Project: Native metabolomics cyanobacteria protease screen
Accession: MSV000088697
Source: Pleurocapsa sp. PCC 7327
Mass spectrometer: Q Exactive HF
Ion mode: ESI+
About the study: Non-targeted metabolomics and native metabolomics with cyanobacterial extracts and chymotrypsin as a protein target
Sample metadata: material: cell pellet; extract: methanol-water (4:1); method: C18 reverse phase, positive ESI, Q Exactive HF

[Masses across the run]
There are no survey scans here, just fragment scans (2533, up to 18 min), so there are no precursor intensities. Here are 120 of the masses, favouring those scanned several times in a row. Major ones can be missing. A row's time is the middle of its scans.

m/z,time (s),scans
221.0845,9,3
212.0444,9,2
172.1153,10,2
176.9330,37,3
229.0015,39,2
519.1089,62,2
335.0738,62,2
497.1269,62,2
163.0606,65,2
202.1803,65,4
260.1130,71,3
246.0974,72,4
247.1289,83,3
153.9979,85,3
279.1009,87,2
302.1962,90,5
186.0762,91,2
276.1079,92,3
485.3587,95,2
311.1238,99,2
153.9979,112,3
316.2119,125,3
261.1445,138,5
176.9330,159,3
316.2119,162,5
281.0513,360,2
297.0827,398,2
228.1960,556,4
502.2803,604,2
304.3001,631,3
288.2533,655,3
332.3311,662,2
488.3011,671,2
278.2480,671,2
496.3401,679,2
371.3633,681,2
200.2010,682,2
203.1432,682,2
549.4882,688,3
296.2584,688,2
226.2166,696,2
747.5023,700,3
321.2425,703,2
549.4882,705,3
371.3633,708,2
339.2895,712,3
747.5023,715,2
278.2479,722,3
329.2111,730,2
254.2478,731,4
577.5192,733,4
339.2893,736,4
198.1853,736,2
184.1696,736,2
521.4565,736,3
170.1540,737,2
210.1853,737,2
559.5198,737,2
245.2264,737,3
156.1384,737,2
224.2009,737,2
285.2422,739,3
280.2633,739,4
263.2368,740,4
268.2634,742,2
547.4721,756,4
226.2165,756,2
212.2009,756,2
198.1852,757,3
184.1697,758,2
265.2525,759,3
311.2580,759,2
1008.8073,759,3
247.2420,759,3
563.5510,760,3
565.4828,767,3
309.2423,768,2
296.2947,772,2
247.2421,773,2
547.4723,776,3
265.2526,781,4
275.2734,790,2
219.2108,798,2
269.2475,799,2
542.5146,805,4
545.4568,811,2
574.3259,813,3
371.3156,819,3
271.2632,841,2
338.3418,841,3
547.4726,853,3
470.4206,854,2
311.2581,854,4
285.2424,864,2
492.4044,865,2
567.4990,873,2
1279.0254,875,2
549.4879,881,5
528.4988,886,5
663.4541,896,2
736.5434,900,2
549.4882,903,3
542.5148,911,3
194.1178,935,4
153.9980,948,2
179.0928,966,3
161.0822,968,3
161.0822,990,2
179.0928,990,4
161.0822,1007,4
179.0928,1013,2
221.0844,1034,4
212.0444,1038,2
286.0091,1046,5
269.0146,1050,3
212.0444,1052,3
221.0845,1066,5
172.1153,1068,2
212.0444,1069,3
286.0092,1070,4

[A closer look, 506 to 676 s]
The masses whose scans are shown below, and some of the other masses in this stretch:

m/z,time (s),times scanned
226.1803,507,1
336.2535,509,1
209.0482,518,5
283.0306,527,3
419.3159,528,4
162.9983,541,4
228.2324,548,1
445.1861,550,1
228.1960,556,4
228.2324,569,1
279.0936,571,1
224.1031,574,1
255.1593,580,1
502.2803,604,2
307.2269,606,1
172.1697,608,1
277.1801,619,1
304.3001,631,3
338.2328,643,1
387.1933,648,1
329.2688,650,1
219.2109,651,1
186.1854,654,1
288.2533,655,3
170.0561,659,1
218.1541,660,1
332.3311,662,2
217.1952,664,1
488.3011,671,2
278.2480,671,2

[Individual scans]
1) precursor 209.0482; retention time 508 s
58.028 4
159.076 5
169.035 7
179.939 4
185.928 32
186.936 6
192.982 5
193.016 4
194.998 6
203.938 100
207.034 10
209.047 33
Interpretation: Likely inorganic or metal-containing ion. (p = 0.80)

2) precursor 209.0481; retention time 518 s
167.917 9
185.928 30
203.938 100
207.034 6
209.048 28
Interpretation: Likely inorganic or metal-containing ion. (p = 0.80)

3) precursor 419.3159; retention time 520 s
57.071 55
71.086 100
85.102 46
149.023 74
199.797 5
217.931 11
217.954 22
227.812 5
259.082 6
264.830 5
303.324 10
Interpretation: By mass alone: 85.102 C6H13+, 71.086 C5H11+, 57.071 C4H9+.

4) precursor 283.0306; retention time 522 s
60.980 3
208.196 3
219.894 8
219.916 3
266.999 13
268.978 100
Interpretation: Likely inorganic or metal-containing ion. (p = 0.65)

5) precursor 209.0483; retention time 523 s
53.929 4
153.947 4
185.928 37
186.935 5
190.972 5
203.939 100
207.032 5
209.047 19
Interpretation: Likely inorganic or metal-containing ion. (p = 0.80)

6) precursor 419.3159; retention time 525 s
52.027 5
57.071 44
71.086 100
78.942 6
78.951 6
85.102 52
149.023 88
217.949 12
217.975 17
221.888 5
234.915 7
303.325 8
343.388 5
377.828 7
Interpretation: Ranked ion formulas (unconfirmed): C26H43O4+ 0.78. The first would be C26H42O4 as [M+H]+. If C26H43O4+: assigned ions: 149.023 C8H5O3+, 85.102 C6H13+, 71.086 C5H11+, 57.071 C4H9+.

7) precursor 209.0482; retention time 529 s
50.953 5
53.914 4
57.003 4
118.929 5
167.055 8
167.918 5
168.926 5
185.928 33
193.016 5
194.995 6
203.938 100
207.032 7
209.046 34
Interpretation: Likely inorganic or metal-containing ion. (p = 0.80)

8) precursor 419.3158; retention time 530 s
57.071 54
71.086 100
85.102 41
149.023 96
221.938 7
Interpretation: By mass alone: 149.023 C8H5O3+, 85.102 C6H13+, 71.086 C5H11+. Possible markers: 149.023 (phthalate).

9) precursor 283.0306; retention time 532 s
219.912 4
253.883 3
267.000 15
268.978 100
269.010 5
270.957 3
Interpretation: Likely inorganic or metal-containing ion. (p = 0.80)

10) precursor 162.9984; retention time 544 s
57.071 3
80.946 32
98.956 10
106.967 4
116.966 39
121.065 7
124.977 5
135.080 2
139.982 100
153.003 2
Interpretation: Likely inorganic or metal-containing ion. (p = 0.80)

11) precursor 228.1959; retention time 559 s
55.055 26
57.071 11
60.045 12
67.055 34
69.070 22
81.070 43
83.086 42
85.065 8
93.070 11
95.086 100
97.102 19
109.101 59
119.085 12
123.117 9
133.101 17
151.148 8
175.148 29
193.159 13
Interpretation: The ion is C13H26NO2+. (p = 1.00).
Peak assignments:
193.159 C13H21O+ (loss of H2O + NH3)
175.148 C13H19+ (loss of 2 H2O + NH3)
133.101 C10H13+
123.117 C9H15+
119.085 C9H11+
109.101 C8H13+
97.102 C7H13+
95.086 C7H11+
93.070 C7H9+
85.065 C5H9O+
83.086 C6H11+
81.070 C6H9+
69.070 C5H9+
67.055 C5H7+
60.045 C2H6NO+
57.071 C4H9+
55.055 C4H7+

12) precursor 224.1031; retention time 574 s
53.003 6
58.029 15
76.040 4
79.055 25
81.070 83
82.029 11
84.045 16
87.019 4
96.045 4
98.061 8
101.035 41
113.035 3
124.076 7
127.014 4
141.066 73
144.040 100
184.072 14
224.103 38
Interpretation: C10H14N3O3+; most likely C10H13N3O3 as [M+H]+. No structure assigned. (p = 0.97).
Peak assignments:
224.103 precursor
184.072 C7H10N3O3+ (loss of C3H4)
144.040 C4H6N3O3+ (loss of C6H8)
141.066 C6H9N2O2+ (loss of C4H5NO)
124.076 C7H10NO+
101.035 C3H5N2O2+
98.061 C5H8NO+
84.045 C4H6NO+
82.029 C4H4NO+
81.070 C6H9+
79.055 C6H7+
58.029 C2H4NO+
53.003 C3HO+

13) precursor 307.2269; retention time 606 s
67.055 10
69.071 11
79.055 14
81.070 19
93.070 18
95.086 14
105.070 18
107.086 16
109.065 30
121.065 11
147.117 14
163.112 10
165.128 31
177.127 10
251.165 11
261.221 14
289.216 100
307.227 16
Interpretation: The ion is C19H31O3+. (p = 1.00).
Peak assignments:
307.227 precursor
261.221 C18H29O+ (loss of CH2O2)
251.165 C15H23O3+ (loss of C4H8)
177.127 C12H17O+
165.128 C11H17O+
163.112 C11H15O+
147.117 C11H15+
121.065 C8H9O+
109.065 C7H9O+
107.086 C8H11+
105.070 C8H9+
95.086 C7H11+
93.070 C7H9+
81.070 C6H9+
79.055 C6H7+
69.071 C5H9+
67.055 C5H7+

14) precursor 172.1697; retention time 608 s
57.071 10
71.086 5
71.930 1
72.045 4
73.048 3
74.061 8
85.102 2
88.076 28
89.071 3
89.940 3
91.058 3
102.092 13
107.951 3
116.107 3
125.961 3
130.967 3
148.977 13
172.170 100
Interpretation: C10H22NO+; most likely C10H21NO as [M+H]+. No structure assigned. (p = 0.99).
Structure candidates for C10H21NO [M+H]+, most likely first:
Decanamide, CCCCCCCCCC(N)=O (42%)
none of these (58%)
Peak assignments:
172.170 precursor
116.107 C6H14NO+ (loss of C4H8)
102.092 C5H12NO+ (loss of C5H10)
88.076 C4H10NO+ (loss of C6H12)
85.102 C6H13+ (loss of C4H9NO)
74.061 C3H8NO+ (loss of C7H14)
72.045 C3H6NO+
71.086 C5H11+
57.071 C4H9+

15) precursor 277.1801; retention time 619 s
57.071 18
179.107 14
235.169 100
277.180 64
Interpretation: Tentatively (2,6-ditert-butyl-4-formylphenyl) acetate, CC(=O)Oc1c(C(C)(C)C)cc(C=O)cc1C(C)(C)C or a related isomer (C17H24O3, [M+H]+). (p = 0.51).
Structure candidates for C17H24O3 [M+H]+, most likely first:
(2,6-ditert-butyl-4-formylphenyl) acetate, CC(=O)Oc1c(C(C)(C)C)cc(C=O)cc1C(C)(C)C (21%)
(2,4-ditert-butyl-6-formylphenyl) acetate, CC(=O)Oc1c(C=O)cc(C(C)(C)C)cc1C(C)(C)C (5%)
(3,6-ditert-butyl-2-formylphenyl) acetate, CC(=O)Oc1c(C(C)(C)C)ccc(C(C)(C)C)c1C=O (3%)
CC(=O)OC=C1C=C(C(C)(C)C)C(=O)C(C(C)(C)C)=C1 (3%)
none of these (68%)
Peak assignments:
277.180 precursor
235.169 C15H23O2+ (loss of C2H2O)
179.107 C11H15O2+ (loss of C6H10O)
57.071 C4H9+

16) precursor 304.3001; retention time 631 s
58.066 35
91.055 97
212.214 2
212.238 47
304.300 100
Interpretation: Benzododecinium, CCCCCCCCCCCC[N+](C)(C)Cc1ccccc1 or a close isomer (C21H38N, [M]+). (p = 0.97).
Peak assignments:
304.300 precursor
212.238 C14H30N+ (loss of C7H8)
91.055 C7H7+
58.066 C3H8N+

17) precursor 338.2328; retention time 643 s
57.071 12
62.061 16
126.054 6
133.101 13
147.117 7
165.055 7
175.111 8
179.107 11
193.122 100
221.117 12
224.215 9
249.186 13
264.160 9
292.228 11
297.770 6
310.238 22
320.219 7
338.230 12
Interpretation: The ion is C19H32NO4+. (p = 0.99).
Peak assignments:
338.230 precursor
310.238 C18H32NO3+ (loss of CO)
292.228 C18H30NO2+ (loss of CH2O2)
264.160 C15H22NO3+ (loss of C4H10O)
249.186 C16H25O2+ (loss of C3H7NO2)
193.122 C12H17O2+
179.107 C11H15O2+
165.055 C9H9O3+
147.117 C11H15+
133.101 C10H13+
62.061 C2H8NO+
57.071 C4H9+

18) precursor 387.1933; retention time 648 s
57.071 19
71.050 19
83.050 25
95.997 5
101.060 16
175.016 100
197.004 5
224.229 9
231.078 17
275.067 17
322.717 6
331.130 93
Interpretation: Tentative composition C21H27N2O5+. (p = 0.75).
Peak assignments:
331.130 C17H19N2O5+ (loss of C4H8)
275.067 C13H11N2O5+
231.078 C12H11N2O3+
101.060 C5H9O2+
83.050 C5H7O+
71.050 C4H7O+
57.071 C4H9+

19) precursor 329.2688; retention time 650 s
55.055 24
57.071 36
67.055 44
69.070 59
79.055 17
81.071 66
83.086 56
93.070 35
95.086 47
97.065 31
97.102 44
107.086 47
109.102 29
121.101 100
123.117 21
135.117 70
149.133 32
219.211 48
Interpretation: Lipid MG 16:1 (C19H36O4, [M+H]+); chains and positions are not fixed. (p = 0.98).
Peak assignments:
219.211 C16H27+
149.133 C11H17+
135.117 C10H15+
123.117 C9H15+
121.101 C9H13+
109.102 C8H13+
107.086 C8H11+
97.102 C7H13+
97.065 C6H9O+
95.086 C7H11+
93.070 C7H9+
83.086 C6H11+
81.071 C6H9+
79.055 C6H7+
69.070 C5H9+
67.055 C5H7+
57.071 C4H9+
55.055 C4H7+

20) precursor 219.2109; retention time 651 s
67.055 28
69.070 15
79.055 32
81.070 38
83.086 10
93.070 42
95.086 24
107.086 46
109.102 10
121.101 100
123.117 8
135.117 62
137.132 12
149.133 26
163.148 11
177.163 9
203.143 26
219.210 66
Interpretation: The ion is C16H27+. (p = 1.00).
Peak assignments:
219.210 precursor
163.148 C12H19+ (loss of C4H8)
149.133 C11H17+ (loss of C5H10)
137.132 C10H17+ (loss of C6H10)
135.117 C10H15+ (loss of C6H12)
123.117 C9H15+ (loss of C7H12)
121.101 C9H13+ (loss of C7H14)
109.102 C8H13+
107.086 C8H11+
95.086 C7H11+
93.070 C7H9+
83.086 C6H11+
81.070 C6H9+
79.055 C6H7+
69.070 C5H9+
67.055 C5H7+

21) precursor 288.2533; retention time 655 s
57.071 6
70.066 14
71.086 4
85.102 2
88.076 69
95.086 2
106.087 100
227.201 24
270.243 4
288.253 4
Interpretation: [M+H]+, C16H33NO3, C(CO)N(CCO)C(=O)CCCCCCCCCCC, Lauryl diethanolamide [level 2] Chain isomers are possible.
Peak assignments:
288.253 precursor
270.243 C16H32NO2+ (loss of H2O)
227.201 C14H27O2+ (loss of C2H7NO)
106.087 C4H12NO2+
95.086 C7H11+
88.076 C4H10NO+
85.102 C6H13+
71.086 C5H11+
70.066 C4H8N+
57.071 C4H9+

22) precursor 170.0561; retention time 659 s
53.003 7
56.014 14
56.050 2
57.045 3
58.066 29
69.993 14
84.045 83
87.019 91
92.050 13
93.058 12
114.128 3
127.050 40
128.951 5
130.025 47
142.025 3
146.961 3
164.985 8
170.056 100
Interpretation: C6H8N3O3+; most likely C6H7N3O3 as [M+H]+. No structure assigned. (p = 0.86).
Structure candidates for C6H7N3O3 [M+H]+, most likely first:
6-prop-2-enoxy-1H-1,3,5-triazine-2,4-dione, C=CCOc1nc(=O)[nH]c(=O)[nH]1 (12%)
1-prop-2-enyl-1,3,5-triazinane-2,4,6-trione, C=CCn1c(=O)[nH]c(=O)[nH]c1=O (12%)
none of these (76%)
Peak assignments:
170.056 precursor
130.025 C3H4N3O3+ (loss of C3H4)
127.050 C5H7N2O2+ (loss of HNCO)
87.019 C2H3N2O2+ (loss of C4H5NO)
84.045 C4H6NO+ (loss of C2H2N2O2)
69.993 C2NO2+
58.066 C3H8N+
56.014 C2H2NO+
53.003 C3HO+

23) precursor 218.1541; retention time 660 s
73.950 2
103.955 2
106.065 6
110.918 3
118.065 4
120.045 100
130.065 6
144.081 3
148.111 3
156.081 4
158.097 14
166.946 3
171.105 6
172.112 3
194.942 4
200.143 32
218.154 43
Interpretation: C14H20NO+; most likely C14H19NO as [M+H]+. No structure assigned. (p = 0.74).
Peak assignments:
218.154 precursor
200.143 C14H18N+ (loss of H2O)
158.097 C11H12N+ (loss of C3H8O)
130.065 C9H8N+ (loss of C5H12O)
120.045 C7H6NO+ (loss of C7H14)
106.065 C7H8N+

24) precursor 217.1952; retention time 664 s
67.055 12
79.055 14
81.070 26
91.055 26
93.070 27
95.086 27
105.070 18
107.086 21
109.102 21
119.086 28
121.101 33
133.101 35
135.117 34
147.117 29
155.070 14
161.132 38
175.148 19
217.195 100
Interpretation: The ion is C16H25+. (p = 1.00).
Peak assignments:
217.195 precursor
175.148 C13H19+ (loss of C3H6)
161.132 C12H17+ (loss of C4H8)
147.117 C11H15+ (loss of C5H10)
135.117 C10H15+ (loss of C6H10)
133.101 C10H13+ (loss of C6H12)
121.101 C9H13+ (loss of C7H12)
119.086 C9H11+ (loss of C7H14)
109.102 C8H13+
107.086 C8H11+
105.070 C8H9+
95.086 C7H11+
93.070 C7H9+
91.055 C7H7+
81.070 C6H9+
79.055 C6H7+
67.055 C5H7+

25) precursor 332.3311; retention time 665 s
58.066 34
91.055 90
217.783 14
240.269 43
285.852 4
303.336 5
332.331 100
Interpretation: Benzyl-dimethyl-tetradecylammonium, CCCCCCCCCCCCCC[N+](C)(C)Cc1ccccc1 or a close isomer (C23H42N, [M]+). (p = 0.95).
Peak assignments:
332.331 precursor
240.269 C16H34N+ (loss of C7H8)
91.055 C7H7+
58.066 C3H8N+

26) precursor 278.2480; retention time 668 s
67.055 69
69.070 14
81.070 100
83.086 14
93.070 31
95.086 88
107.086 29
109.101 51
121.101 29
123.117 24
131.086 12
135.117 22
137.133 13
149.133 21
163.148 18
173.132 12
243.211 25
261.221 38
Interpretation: The ion is C18H32NO+. (p = 0.98).
Peak assignments:
243.211 C18H27+ (loss of H2O + NH3)
163.148 C12H19+
149.133 C11H17+
137.133 C10H17+
135.117 C10H15+
131.086 C10H11+
123.117 C9H15+
121.101 C9H13+
109.101 C8H13+
107.086 C8H11+
95.086 C7H11+
93.070 C7H9+
83.086 C6H11+
81.070 C6H9+
69.070 C5H9+
67.055 C5H7+

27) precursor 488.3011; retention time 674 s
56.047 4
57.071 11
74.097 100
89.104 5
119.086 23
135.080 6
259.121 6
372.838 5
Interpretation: Ranked ion formulas (unconfirmed): C28H42NO6+ 0.71. If C28H42NO6+: fragment formulas: 135.080 C9H11O+, 119.086 C9H11+, 74.097 C4H12N+, 57.071 C4H9+.

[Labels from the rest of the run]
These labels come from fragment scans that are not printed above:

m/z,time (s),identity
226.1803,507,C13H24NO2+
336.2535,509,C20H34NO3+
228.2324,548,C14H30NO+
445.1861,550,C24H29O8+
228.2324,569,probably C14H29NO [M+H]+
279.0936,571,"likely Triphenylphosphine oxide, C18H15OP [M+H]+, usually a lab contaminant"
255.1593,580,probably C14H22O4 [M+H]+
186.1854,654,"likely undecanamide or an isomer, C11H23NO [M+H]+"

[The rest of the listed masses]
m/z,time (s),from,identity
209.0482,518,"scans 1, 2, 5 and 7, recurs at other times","probably an inorganic or metal-containing ion (perhaps background, or a peak's tail)"
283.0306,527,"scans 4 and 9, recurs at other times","probably an inorganic or metal-containing ion (perhaps background, or a peak's tail)"
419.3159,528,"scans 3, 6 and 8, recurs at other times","unknown (perhaps background, or a peak's tail)"
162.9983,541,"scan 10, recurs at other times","probably an inorganic or metal-containing ion (perhaps background, or a peak's tail)"
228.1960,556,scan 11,C13H26NO2+
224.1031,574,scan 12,probably C10H13N3O3 [M+H]+
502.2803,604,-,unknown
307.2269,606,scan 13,C19H31O3+
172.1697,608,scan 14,probably C10H21NO [M+H]+
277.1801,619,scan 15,"tentatively (2,6-ditert-butyl-4-formylphenyl) acetate or an isomer, C17H24O3 [M+H]+, usually a lab contaminant"
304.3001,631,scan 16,"Benzododecinium or an isomer, C21H38N [M]+, usually a lab contaminant"
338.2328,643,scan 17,C19H32NO4+
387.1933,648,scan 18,tentatively C21H27N2O5+
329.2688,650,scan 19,"MG 16:1, C19H36O4 [M+H]+"
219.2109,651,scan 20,C16H27+
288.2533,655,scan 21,"putatively Lauryl diethanolamide or an isomer, C16H33NO3 [M+H]+, usually a lab contaminant"
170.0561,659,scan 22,probably C6H7N3O3 [M+H]+
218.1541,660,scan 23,probably C14H19NO [M+H]+
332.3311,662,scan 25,"Benzyl-dimethyl-tetradecylammonium or an isomer, C23H42N [M]+, usually a lab contaminant"
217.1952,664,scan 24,C16H25+
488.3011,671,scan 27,unknown
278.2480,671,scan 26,C18H32NO+